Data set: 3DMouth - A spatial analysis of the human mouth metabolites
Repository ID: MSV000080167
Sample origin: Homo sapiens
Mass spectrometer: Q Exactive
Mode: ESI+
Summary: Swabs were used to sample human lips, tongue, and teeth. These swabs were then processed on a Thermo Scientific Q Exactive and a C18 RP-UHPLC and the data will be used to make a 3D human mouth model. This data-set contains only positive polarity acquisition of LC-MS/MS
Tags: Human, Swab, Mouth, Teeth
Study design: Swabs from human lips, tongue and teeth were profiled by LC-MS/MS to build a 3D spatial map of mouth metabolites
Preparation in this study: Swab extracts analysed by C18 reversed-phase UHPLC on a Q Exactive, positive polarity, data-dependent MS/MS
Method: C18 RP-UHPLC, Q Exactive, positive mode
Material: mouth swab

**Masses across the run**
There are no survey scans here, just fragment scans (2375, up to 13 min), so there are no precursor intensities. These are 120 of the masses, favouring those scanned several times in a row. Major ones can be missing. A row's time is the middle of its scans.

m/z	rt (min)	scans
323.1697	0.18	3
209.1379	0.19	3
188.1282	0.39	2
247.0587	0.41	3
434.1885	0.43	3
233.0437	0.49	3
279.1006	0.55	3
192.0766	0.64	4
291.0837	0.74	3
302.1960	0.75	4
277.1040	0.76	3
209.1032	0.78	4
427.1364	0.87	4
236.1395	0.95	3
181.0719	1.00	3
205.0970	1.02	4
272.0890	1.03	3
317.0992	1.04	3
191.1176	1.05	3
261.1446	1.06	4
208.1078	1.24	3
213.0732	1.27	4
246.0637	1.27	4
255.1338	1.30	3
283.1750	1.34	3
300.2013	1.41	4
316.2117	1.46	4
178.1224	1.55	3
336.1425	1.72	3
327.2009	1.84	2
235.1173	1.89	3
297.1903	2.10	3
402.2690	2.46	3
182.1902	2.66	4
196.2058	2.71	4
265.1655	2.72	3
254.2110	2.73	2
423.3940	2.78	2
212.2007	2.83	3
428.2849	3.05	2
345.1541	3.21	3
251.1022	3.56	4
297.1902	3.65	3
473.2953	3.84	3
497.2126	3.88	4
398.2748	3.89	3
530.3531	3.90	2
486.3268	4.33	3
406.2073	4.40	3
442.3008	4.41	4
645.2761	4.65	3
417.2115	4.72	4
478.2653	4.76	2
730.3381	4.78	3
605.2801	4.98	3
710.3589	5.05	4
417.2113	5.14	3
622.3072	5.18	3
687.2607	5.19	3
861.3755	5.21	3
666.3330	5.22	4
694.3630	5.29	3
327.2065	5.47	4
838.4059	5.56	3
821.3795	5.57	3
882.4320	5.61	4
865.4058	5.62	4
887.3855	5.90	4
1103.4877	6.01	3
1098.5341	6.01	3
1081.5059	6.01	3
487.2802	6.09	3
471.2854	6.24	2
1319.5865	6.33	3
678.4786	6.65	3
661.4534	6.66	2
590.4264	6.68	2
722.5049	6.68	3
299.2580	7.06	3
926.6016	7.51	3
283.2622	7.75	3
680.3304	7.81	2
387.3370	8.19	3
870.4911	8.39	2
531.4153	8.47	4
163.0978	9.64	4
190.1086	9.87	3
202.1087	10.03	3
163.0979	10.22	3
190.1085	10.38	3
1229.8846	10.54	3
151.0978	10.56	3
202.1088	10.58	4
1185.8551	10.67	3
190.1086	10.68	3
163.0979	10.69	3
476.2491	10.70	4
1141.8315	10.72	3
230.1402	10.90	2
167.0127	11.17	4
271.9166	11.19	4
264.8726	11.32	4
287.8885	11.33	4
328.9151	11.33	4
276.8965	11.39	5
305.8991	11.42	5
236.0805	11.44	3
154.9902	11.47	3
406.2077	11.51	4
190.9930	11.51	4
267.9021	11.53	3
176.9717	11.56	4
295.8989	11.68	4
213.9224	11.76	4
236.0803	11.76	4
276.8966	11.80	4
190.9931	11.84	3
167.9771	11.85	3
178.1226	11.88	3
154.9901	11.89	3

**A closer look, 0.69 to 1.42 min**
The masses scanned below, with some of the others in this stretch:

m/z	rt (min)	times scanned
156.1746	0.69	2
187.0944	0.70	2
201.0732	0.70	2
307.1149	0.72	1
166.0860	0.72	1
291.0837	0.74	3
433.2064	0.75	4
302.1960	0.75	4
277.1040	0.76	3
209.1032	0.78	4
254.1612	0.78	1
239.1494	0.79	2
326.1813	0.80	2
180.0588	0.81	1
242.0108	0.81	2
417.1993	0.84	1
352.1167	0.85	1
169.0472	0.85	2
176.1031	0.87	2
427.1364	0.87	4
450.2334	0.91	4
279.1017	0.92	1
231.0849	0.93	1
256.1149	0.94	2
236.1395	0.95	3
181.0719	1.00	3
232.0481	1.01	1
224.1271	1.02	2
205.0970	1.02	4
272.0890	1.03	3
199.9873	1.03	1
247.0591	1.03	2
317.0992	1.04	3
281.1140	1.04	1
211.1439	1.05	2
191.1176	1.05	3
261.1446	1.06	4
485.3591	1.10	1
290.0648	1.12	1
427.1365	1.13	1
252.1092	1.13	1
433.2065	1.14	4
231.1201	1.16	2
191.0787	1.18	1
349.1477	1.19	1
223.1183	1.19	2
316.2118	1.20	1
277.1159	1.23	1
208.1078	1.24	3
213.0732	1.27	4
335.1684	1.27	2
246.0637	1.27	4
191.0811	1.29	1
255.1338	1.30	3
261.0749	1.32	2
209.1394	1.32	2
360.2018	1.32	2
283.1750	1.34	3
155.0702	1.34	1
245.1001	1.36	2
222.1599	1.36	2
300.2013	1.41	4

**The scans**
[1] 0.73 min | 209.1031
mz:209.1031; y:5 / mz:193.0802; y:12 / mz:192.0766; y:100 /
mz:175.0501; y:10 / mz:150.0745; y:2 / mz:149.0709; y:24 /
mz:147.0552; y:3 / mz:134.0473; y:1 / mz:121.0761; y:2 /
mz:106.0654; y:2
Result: Ion formula C9H13N4O2+; adduct and structure open.

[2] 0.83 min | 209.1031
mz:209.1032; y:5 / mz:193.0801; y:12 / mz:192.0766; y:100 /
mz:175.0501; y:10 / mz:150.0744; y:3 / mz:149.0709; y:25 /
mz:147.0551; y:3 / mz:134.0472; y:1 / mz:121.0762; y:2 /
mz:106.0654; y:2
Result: Ion formula C9H13N4O2+; adduct and structure open.

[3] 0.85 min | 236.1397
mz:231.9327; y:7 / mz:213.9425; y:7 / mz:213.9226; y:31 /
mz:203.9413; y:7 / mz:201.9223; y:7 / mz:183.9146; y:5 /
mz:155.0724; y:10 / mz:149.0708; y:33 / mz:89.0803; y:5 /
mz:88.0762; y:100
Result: Ion C12H18N3O2+, likely [M+H]+ of C12H17N3O2; structure open.
Candidates for C12H17N3O2 [M+H]+, with the chance of each:
  N-(3-amino-4-methylphenyl)morpholine-4-carboxamide, Cc1ccc(NC(=O)N2CCOCC2)cc1N, p=0.23
  N-(5-amino-2-methylphenyl)morpholine-4-carboxamide, Cc1ccc(N)cc1NC(=O)N1CCOCC1, p=0.05
  other, p=0.72

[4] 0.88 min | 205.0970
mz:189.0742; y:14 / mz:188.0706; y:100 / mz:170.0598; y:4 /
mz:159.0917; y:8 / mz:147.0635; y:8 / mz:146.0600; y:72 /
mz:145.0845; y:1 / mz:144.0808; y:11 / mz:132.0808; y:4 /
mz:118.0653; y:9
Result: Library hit: Tryptophan; C11H12N2O2; [M+H]+; c1ccc2[nH]cc(CC(N)C(=O)O)c2c1. Ambiguous: O=C(O)CNCc1c[nH]c2ccccc12 fits too.

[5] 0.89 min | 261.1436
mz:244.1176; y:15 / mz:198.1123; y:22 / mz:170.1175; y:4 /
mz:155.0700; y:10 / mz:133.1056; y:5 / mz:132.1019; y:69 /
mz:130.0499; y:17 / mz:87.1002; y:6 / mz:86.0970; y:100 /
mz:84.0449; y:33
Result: [M+H]+, C11H20N2O5, CC(C)CC(NC(=O)CCC(N)C(=O)O)C(=O)O, gamma-Glutamylleucine [level 2] Regioisomers cannot be ruled out by MS2.

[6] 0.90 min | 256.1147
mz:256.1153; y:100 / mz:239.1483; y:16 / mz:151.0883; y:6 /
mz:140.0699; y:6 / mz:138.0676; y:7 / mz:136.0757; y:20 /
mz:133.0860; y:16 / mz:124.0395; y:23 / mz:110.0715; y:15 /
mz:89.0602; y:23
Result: Tentative composition C10H19NNaO5+. A better scan would help confirm this.
Candidates for C10H19NO5 [M+Na]+, with the chance of each:
  Hopantenic acid, CC(C)(CO)C(O)C(=O)NCCCC(=O)O, p=0.11
  other, p=0.89

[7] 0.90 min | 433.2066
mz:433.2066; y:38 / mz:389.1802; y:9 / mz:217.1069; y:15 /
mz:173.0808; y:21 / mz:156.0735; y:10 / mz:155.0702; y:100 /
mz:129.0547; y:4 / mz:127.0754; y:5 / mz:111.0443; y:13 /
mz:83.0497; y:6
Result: [M+H]+ of C20H32O10; best candidate, uncertain: 1,4,7,14,17,20-hexaoxacyclohexacosane-8,13,21,26-tetrone, O=C1CCCCC(=O)OCCOCCOC(=O)CCCCC(=O)OCCOCCO1.
Candidates for C20H32O10 [M+H]+, with the chance of each:
  1,4,7,14,17,20-hexaoxacyclohexacosane-8,13,21,26-tetrone, O=C1CCCCC(=O)OCCOCCOC(=O)CCCCC(=O)OCCOCCO1, p=0.67
  other, p=0.33

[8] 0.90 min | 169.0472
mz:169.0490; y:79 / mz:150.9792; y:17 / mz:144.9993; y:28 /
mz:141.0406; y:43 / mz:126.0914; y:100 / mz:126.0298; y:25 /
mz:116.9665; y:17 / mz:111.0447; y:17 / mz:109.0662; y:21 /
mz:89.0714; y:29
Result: By mass alone: 89.0714 C3H9N2O+.

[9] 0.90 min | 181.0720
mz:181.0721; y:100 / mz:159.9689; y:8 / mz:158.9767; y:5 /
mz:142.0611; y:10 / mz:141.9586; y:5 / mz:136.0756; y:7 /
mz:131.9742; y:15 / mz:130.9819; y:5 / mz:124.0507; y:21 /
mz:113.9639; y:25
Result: Ion C7H9N4O2+, likely [M+H]+ of C7H8N4O2; structure open.

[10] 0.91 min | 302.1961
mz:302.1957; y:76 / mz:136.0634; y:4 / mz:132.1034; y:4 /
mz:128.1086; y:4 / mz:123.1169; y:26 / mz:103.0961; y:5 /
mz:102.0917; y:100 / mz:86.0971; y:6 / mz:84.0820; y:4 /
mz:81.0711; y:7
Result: Ion formula C15H28NO5+; adduct and structure open. A better scan would help confirm this.
Candidates for C15H27NO5 [M+H]+, with the chance of each:
  CC1(C)CC(OC(=O)CCC(=O)O)CC(C)(C)N1CCO, p=0.12
  other, p=0.88

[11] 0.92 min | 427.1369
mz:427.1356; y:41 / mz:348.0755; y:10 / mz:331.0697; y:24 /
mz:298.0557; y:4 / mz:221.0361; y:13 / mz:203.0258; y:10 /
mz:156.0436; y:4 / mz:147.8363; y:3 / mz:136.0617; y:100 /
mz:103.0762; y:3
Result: Tentative composition C18H28KO9+. This ion alone may not settle the call. Much of the strong signal is not assigned to this ion.

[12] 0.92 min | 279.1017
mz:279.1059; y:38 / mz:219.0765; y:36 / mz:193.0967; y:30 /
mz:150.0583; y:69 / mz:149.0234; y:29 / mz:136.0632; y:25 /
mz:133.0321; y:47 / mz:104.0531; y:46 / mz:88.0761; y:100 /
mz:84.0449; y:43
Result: [M+H]+ of C10H18N2O5S; best candidate, uncertain: gamma-Glutamylmethionine, CSCCC(NC(=O)CCC(N)C(=O)O)C(=O)O.
Candidates for C10H18N2O5S [M+H]+, with the chance of each:
  gamma-Glutamylmethionine, CSCCC(NC(=O)CCC(N)C(=O)O)C(=O)O, p=0.52
  other, p=0.48

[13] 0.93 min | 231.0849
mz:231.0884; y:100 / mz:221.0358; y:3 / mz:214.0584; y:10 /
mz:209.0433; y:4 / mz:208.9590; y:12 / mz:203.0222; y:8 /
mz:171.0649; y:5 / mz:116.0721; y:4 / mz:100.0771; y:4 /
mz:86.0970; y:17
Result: Mass differences fit NH3 to 214.0584, C2H4O2 to 171.0649.

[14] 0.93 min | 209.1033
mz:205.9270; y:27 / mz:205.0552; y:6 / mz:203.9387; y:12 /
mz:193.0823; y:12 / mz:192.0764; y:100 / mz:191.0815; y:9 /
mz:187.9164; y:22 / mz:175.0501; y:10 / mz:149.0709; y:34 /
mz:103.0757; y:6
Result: Tentative composition C9H13N4O2+. A better scan would help confirm this.
Candidates for C9H12N4O2 [M+H]+, with the chance of each:
  [3-(carbamoylamino)-4-methylphenyl]urea, Cc1ccc(NC(N)=O)cc1NC(N)=O, p=0.33
  other, p=0.67

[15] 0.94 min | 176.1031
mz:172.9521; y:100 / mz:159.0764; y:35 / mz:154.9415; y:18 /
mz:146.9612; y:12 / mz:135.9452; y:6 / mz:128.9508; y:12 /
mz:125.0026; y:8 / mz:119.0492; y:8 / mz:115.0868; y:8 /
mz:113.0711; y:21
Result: Ion formula C6H14N3O3+; adduct and structure open. Much of the strong signal is not assigned to this ion.

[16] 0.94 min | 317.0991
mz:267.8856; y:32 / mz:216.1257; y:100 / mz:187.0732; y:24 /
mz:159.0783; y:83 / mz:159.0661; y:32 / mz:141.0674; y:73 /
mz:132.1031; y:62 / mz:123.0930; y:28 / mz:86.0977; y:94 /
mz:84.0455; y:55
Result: Mass differences fit C6H8O6 to 141.0674.

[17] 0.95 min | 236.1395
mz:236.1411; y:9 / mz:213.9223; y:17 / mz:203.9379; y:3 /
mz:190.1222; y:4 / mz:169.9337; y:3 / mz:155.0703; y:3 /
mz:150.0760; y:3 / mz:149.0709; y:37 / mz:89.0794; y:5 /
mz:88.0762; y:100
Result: Ion C12H18N3O2+, likely [M+H]+ of C12H17N3O2; structure open.
Candidates for C12H17N3O2 [M+H]+, with the chance of each:
  N-(3-amino-4-methylphenyl)morpholine-4-carboxamide, Cc1ccc(NC(=O)N2CCOCC2)cc1N, p=0.23
  N-(5-amino-2-methylphenyl)morpholine-4-carboxamide, Cc1ccc(N)cc1NC(=O)N1CCOCC1, p=0.05
  other, p=0.72

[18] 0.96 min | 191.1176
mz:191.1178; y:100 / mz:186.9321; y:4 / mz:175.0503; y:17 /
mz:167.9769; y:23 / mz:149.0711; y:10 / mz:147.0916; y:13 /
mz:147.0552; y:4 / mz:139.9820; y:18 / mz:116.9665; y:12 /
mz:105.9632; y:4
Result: Tentative composition C11H15N2O+. A better scan would help confirm this.

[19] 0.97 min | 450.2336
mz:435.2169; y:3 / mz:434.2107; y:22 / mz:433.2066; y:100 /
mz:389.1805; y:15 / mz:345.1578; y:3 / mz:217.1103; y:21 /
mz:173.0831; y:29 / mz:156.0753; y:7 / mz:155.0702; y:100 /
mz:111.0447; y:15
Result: Ion formula C20H36NO10+; adduct and structure open.

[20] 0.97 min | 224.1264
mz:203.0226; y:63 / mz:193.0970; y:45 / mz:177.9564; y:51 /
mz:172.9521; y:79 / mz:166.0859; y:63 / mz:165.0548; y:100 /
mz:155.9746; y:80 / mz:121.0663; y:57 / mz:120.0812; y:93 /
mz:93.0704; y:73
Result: No annotation.

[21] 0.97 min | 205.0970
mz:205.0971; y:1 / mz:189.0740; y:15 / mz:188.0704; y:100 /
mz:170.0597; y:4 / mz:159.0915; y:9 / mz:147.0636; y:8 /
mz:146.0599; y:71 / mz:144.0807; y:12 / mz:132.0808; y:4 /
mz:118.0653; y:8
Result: Neutral formula C11H12N2O2 ([M+H]+); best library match Tryptophan, SMILES NC(Cc1c[nH]c2ccccc12)C(=O)O. The spectrum does not separate it from O=C(O)CNCc1c[nH]c2ccccc12.

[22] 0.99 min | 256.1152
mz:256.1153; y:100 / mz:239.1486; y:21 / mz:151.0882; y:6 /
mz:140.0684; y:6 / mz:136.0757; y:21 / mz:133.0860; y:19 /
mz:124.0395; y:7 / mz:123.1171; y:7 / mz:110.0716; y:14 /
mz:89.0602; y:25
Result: Ion C10H19NNaO5+, likely [M+Na]+ of C10H19NO5; structure open. A better scan would help confirm this.

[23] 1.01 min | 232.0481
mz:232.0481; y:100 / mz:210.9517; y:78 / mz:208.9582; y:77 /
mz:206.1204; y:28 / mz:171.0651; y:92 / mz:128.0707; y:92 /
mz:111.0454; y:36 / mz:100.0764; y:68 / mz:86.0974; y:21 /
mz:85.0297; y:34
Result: By mass alone: 100.0764 C5H10NO+.

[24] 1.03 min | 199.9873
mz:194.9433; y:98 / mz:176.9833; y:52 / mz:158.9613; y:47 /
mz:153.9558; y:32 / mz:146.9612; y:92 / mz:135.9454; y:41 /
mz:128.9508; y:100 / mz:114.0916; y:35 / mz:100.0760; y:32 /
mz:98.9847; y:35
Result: Likely inorganic or metal-containing ion.

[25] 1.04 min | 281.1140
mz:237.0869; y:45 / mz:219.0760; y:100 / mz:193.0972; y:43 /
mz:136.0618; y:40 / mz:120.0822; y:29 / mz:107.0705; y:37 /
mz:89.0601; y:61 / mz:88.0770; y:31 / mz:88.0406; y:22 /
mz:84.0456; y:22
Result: Tentative composition C13H17N2O5+.
Candidates for C13H18N2O6 [M+H-H2O]+, with the chance of each:
  Cc1ccc(NC(=O)OCCO)cc1NC(=O)OCCO, p=0.26
  other, p=0.74

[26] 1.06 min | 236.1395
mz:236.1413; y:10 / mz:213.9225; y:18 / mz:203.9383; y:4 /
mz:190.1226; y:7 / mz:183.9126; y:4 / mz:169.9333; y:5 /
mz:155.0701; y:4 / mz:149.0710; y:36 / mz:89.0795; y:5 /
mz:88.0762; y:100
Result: Ion C12H18N3O2+, likely [M+H]+ of C12H17N3O2; structure open.
Candidates for C12H17N3O2 [M+H]+, with the chance of each:
  N-(3-amino-4-methylphenyl)morpholine-4-carboxamide, Cc1ccc(NC(=O)N2CCOCC2)cc1N, p=0.23
  N-(5-amino-2-methylphenyl)morpholine-4-carboxamide, Cc1ccc(N)cc1NC(=O)N1CCOCC1, p=0.05
  other, p=0.72

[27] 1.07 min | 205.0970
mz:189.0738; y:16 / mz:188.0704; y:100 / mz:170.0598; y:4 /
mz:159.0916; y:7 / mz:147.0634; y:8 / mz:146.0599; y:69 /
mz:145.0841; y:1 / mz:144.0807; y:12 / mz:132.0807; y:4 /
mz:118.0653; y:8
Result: Tryptophan, C11H12N2O2, [M+H]+, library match (level 2). SMILES c1cccc2c(CC(N)C(=O)O)c[nH]c12 Alternative with the same formula: O=C(O)CNCc1c[nH]c2ccccc12.

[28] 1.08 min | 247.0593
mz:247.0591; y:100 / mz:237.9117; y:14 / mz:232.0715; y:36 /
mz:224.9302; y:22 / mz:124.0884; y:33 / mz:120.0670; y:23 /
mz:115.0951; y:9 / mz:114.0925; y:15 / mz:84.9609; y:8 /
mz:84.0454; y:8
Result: By mass alone: 114.0925 C6H12NO+, 84.0454 C4H6NO+. Often a marker: 84.0454 (glutamate or glutamine fragment); isomers are possible.

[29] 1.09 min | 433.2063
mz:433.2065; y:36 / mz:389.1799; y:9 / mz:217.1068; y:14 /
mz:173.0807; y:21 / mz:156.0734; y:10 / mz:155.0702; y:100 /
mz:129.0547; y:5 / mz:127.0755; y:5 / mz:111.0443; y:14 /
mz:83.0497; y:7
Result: [M+H]+ of C20H32O10; best candidate, uncertain: 1,4,7,14,17,20-hexaoxacyclohexacosane-8,13,21,26-tetrone, O=C1CCCCC(=O)OCCOCCOC(=O)CCCCC(=O)OCCOCCO1.
Candidates for C20H32O10 [M+H]+, with the chance of each:
  1,4,7,14,17,20-hexaoxacyclohexacosane-8,13,21,26-tetrone, O=C1CCCCC(=O)OCCOCCOC(=O)CCCCC(=O)OCCOCCO1, p=0.67
  other, p=0.33

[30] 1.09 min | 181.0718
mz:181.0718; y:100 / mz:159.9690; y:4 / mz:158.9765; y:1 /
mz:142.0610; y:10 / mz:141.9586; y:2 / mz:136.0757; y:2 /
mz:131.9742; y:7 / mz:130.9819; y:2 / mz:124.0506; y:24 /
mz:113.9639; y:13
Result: [M+H]+ of C7H8N4O2, probably Theophylline, Cn1c(=O)c2[nH]cnc2n(C)c1=O.
Candidates for C7H8N4O2 [M+H]+, with the chance of each:
  Theophylline, Cn1c(=O)c2[nH]cnc2n(C)c1=O, p=0.83
  Paraxanthine, Cn1c(O)nc2ncn(C)c2c1=O, p=0.07
  other, p=0.10

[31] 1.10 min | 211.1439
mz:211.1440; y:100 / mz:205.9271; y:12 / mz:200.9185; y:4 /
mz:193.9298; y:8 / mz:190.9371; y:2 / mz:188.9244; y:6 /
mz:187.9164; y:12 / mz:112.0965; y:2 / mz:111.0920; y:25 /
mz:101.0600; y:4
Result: Tentative composition C11H19N2O2+.

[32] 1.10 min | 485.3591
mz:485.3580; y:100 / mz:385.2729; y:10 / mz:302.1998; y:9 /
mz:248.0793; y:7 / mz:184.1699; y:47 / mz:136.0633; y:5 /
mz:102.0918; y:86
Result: Ion C26H49N2O6+, likely [M+H]+ of C26H48N2O6; structure open. Class: Piperidines.
Candidates for C26H48N2O6 [M+H]+, with the chance of each:
  CC1(C)CC(OC(=O)CCC(=O)OC2CC(C)(C)N(CCO)C(C)(C)C2)CC(C)(C)N1CCO, p=0.49
  CCON1C(C)(C)CC(OC(=O)CCC(=O)OC2CC(C)(C)N(OCC)C(C)(C)C2)CC1(C)C, p=0.05
  other, p=0.46

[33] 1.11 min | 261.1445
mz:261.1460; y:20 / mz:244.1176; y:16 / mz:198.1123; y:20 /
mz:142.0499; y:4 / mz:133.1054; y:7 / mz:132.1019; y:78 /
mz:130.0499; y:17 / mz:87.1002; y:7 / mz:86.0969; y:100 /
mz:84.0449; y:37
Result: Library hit: gamma-Glutamylleucine; C11H20N2O5; [M+H]+; CC(C)CC(NC(=O)CCC(N)C(=O)O)C(=O)O. A positional isomer or stereoisomer could give the same spectrum.

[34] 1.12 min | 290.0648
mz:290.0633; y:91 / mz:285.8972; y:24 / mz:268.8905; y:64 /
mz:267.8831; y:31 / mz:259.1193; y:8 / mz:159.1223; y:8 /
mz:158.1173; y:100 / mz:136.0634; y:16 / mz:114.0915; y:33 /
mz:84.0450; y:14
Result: By mass alone: 84.0450 C4H6NO+.

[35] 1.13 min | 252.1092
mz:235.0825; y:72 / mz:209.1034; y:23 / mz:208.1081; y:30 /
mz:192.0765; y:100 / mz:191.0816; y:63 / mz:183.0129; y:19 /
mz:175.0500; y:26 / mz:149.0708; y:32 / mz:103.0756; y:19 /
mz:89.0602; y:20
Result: Ion C10H14N5O3+, likely [M+H]+ of C10H13N5O3; structure open.

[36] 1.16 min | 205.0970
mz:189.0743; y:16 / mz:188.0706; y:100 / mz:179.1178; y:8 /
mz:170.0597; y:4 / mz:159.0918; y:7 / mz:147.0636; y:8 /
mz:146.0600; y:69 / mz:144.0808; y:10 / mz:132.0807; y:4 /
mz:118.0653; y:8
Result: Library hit: Tryptophan; C11H12N2O2; [M+H]+; NC(Cc1c[nH]c2ccccc12)C(=O)O. Alternative with the same formula: O=C(O)CNCc1c[nH]c2ccccc12.

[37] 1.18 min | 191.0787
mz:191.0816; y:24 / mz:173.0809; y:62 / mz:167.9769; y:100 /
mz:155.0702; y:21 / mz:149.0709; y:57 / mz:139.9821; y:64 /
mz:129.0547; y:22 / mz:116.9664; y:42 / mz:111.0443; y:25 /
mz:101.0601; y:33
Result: By mass alone: 111.0443 C6H7O2+, 101.0601 C5H9O2+.

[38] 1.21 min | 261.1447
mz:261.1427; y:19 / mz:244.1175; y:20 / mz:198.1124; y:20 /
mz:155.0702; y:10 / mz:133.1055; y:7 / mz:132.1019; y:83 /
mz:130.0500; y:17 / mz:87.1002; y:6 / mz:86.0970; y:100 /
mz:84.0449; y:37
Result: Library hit: gamma-Glutamylleucine; C11H20N2O5; [M+H]+; CC(C)CC(NC(=O)CCC(N)C(=O)O)C(=O)O. Regioisomers cannot be ruled out by MS2.

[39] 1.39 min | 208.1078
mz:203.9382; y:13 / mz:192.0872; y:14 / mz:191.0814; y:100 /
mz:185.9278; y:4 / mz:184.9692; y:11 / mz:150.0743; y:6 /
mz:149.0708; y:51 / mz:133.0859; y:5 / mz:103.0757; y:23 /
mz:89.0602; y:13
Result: Ion formula C10H14N3O2+; adduct and structure open.

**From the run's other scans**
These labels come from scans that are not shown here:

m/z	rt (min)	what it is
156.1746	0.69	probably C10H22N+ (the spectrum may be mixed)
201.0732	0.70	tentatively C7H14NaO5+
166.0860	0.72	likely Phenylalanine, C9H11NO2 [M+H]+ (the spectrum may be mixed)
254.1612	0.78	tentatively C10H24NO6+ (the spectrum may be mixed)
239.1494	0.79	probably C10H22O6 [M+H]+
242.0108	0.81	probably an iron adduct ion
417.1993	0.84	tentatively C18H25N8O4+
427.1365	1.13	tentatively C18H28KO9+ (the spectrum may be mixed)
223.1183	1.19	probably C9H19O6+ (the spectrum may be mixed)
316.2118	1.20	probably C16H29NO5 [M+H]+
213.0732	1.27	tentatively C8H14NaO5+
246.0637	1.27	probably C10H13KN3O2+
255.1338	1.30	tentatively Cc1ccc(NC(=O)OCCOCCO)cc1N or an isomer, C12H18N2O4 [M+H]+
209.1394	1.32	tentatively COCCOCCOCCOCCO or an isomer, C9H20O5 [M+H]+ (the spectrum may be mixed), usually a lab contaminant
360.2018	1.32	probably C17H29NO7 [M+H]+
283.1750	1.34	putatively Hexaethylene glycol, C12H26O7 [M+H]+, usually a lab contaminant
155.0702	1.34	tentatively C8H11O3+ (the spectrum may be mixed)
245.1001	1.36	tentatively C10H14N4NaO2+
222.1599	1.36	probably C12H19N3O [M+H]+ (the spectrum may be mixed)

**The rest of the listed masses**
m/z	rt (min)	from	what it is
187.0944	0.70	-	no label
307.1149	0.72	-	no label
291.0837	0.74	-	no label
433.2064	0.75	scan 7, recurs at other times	tentatively 1,4,7,14,17,20-hexaoxacyclohexacosane-8,13,21,26-tetrone, C20H32O10 [M+H]+, usually a lab contaminant (perhaps background, or a peak's tail)
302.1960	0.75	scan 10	probably C15H28NO5+
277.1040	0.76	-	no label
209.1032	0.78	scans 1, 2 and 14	C9H13N4O2+
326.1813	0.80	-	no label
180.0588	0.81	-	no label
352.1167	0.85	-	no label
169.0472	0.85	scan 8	no label
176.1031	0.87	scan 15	probably C6H14N3O3+ (the spectrum may be mixed)
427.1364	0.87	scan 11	tentatively C18H28KO9+ (the spectrum may be mixed)
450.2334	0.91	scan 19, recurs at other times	C20H36NO10+ (perhaps background, or a peak's tail)
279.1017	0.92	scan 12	tentatively gamma-Glutamylmethionine, C10H18N2O5S [M+H]+
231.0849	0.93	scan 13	no label
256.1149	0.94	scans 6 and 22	probably C10H19NO5 [M+Na]+
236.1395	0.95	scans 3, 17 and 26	probably C12H17N3O2 [M+H]+
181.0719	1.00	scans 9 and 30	likely Theophylline, C7H8N4O2 [M+H]+
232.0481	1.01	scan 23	no label
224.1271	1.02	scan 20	no label
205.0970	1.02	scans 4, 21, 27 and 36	putatively Tryptophan or an isomer, C11H12N2O2 [M+H]+
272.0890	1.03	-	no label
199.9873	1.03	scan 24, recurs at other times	probably an inorganic or metal-containing ion (perhaps background, or a peak's tail)
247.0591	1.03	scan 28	no label
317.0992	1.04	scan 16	no label
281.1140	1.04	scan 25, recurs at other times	tentatively C13H17N2O5+ (perhaps background, or a peak's tail)
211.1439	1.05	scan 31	tentatively C11H19N2O2+
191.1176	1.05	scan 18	tentatively C11H15N2O+
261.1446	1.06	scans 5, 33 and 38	putatively gamma-Glutamylleucine or an isomer, C11H20N2O5 [M+H]+
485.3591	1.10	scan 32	probably C26H48N2O6 [M+H]+
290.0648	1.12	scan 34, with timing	probably [M+K]+ of the molecule that gives 252.1092 (C10H13N5O3)
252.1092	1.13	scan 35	probably C10H13N5O3 [M+H]+
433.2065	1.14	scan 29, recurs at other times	tentatively 1,4,7,14,17,20-hexaoxacyclohexacosane-8,13,21,26-tetrone, C20H32O10 [M+H]+, usually a lab contaminant (perhaps background, or a peak's tail)
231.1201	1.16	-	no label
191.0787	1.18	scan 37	no label
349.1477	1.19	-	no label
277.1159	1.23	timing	probably [M+Na]+ of the molecule that gives 255.1338 (tentatively Cc1ccc(NC(=O)OCCOCCO)cc1N or an isomer)
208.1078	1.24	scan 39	C10H14N3O2+
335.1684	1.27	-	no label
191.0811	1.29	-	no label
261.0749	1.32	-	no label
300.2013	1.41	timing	probably [M+NH4]+ of the molecule that gives 283.1750 (putatively Hexaethylene glycol), usually a lab contaminant

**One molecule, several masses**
- At 1.13 min, 2 masses probably come from one molecule, C10H13N5O3: 252.1092 [M+H]+ and 290.0648 [M+K]+.
- At 1.30 min, 2 masses probably come from one molecule, tentatively Cc1ccc(NC(=O)OCCOCCO)cc1N or an isomer (C12H18N2O4): 255.1338 [M+H]+ and 277.1159 [M+Na]+.
- At 1.34 min, 2 masses probably come from one molecule, putatively Hexaethylene glycol (C12H26O7), usually a lab contaminant: 283.1750 [M+H]+ and 300.2013 [M+NH4]+.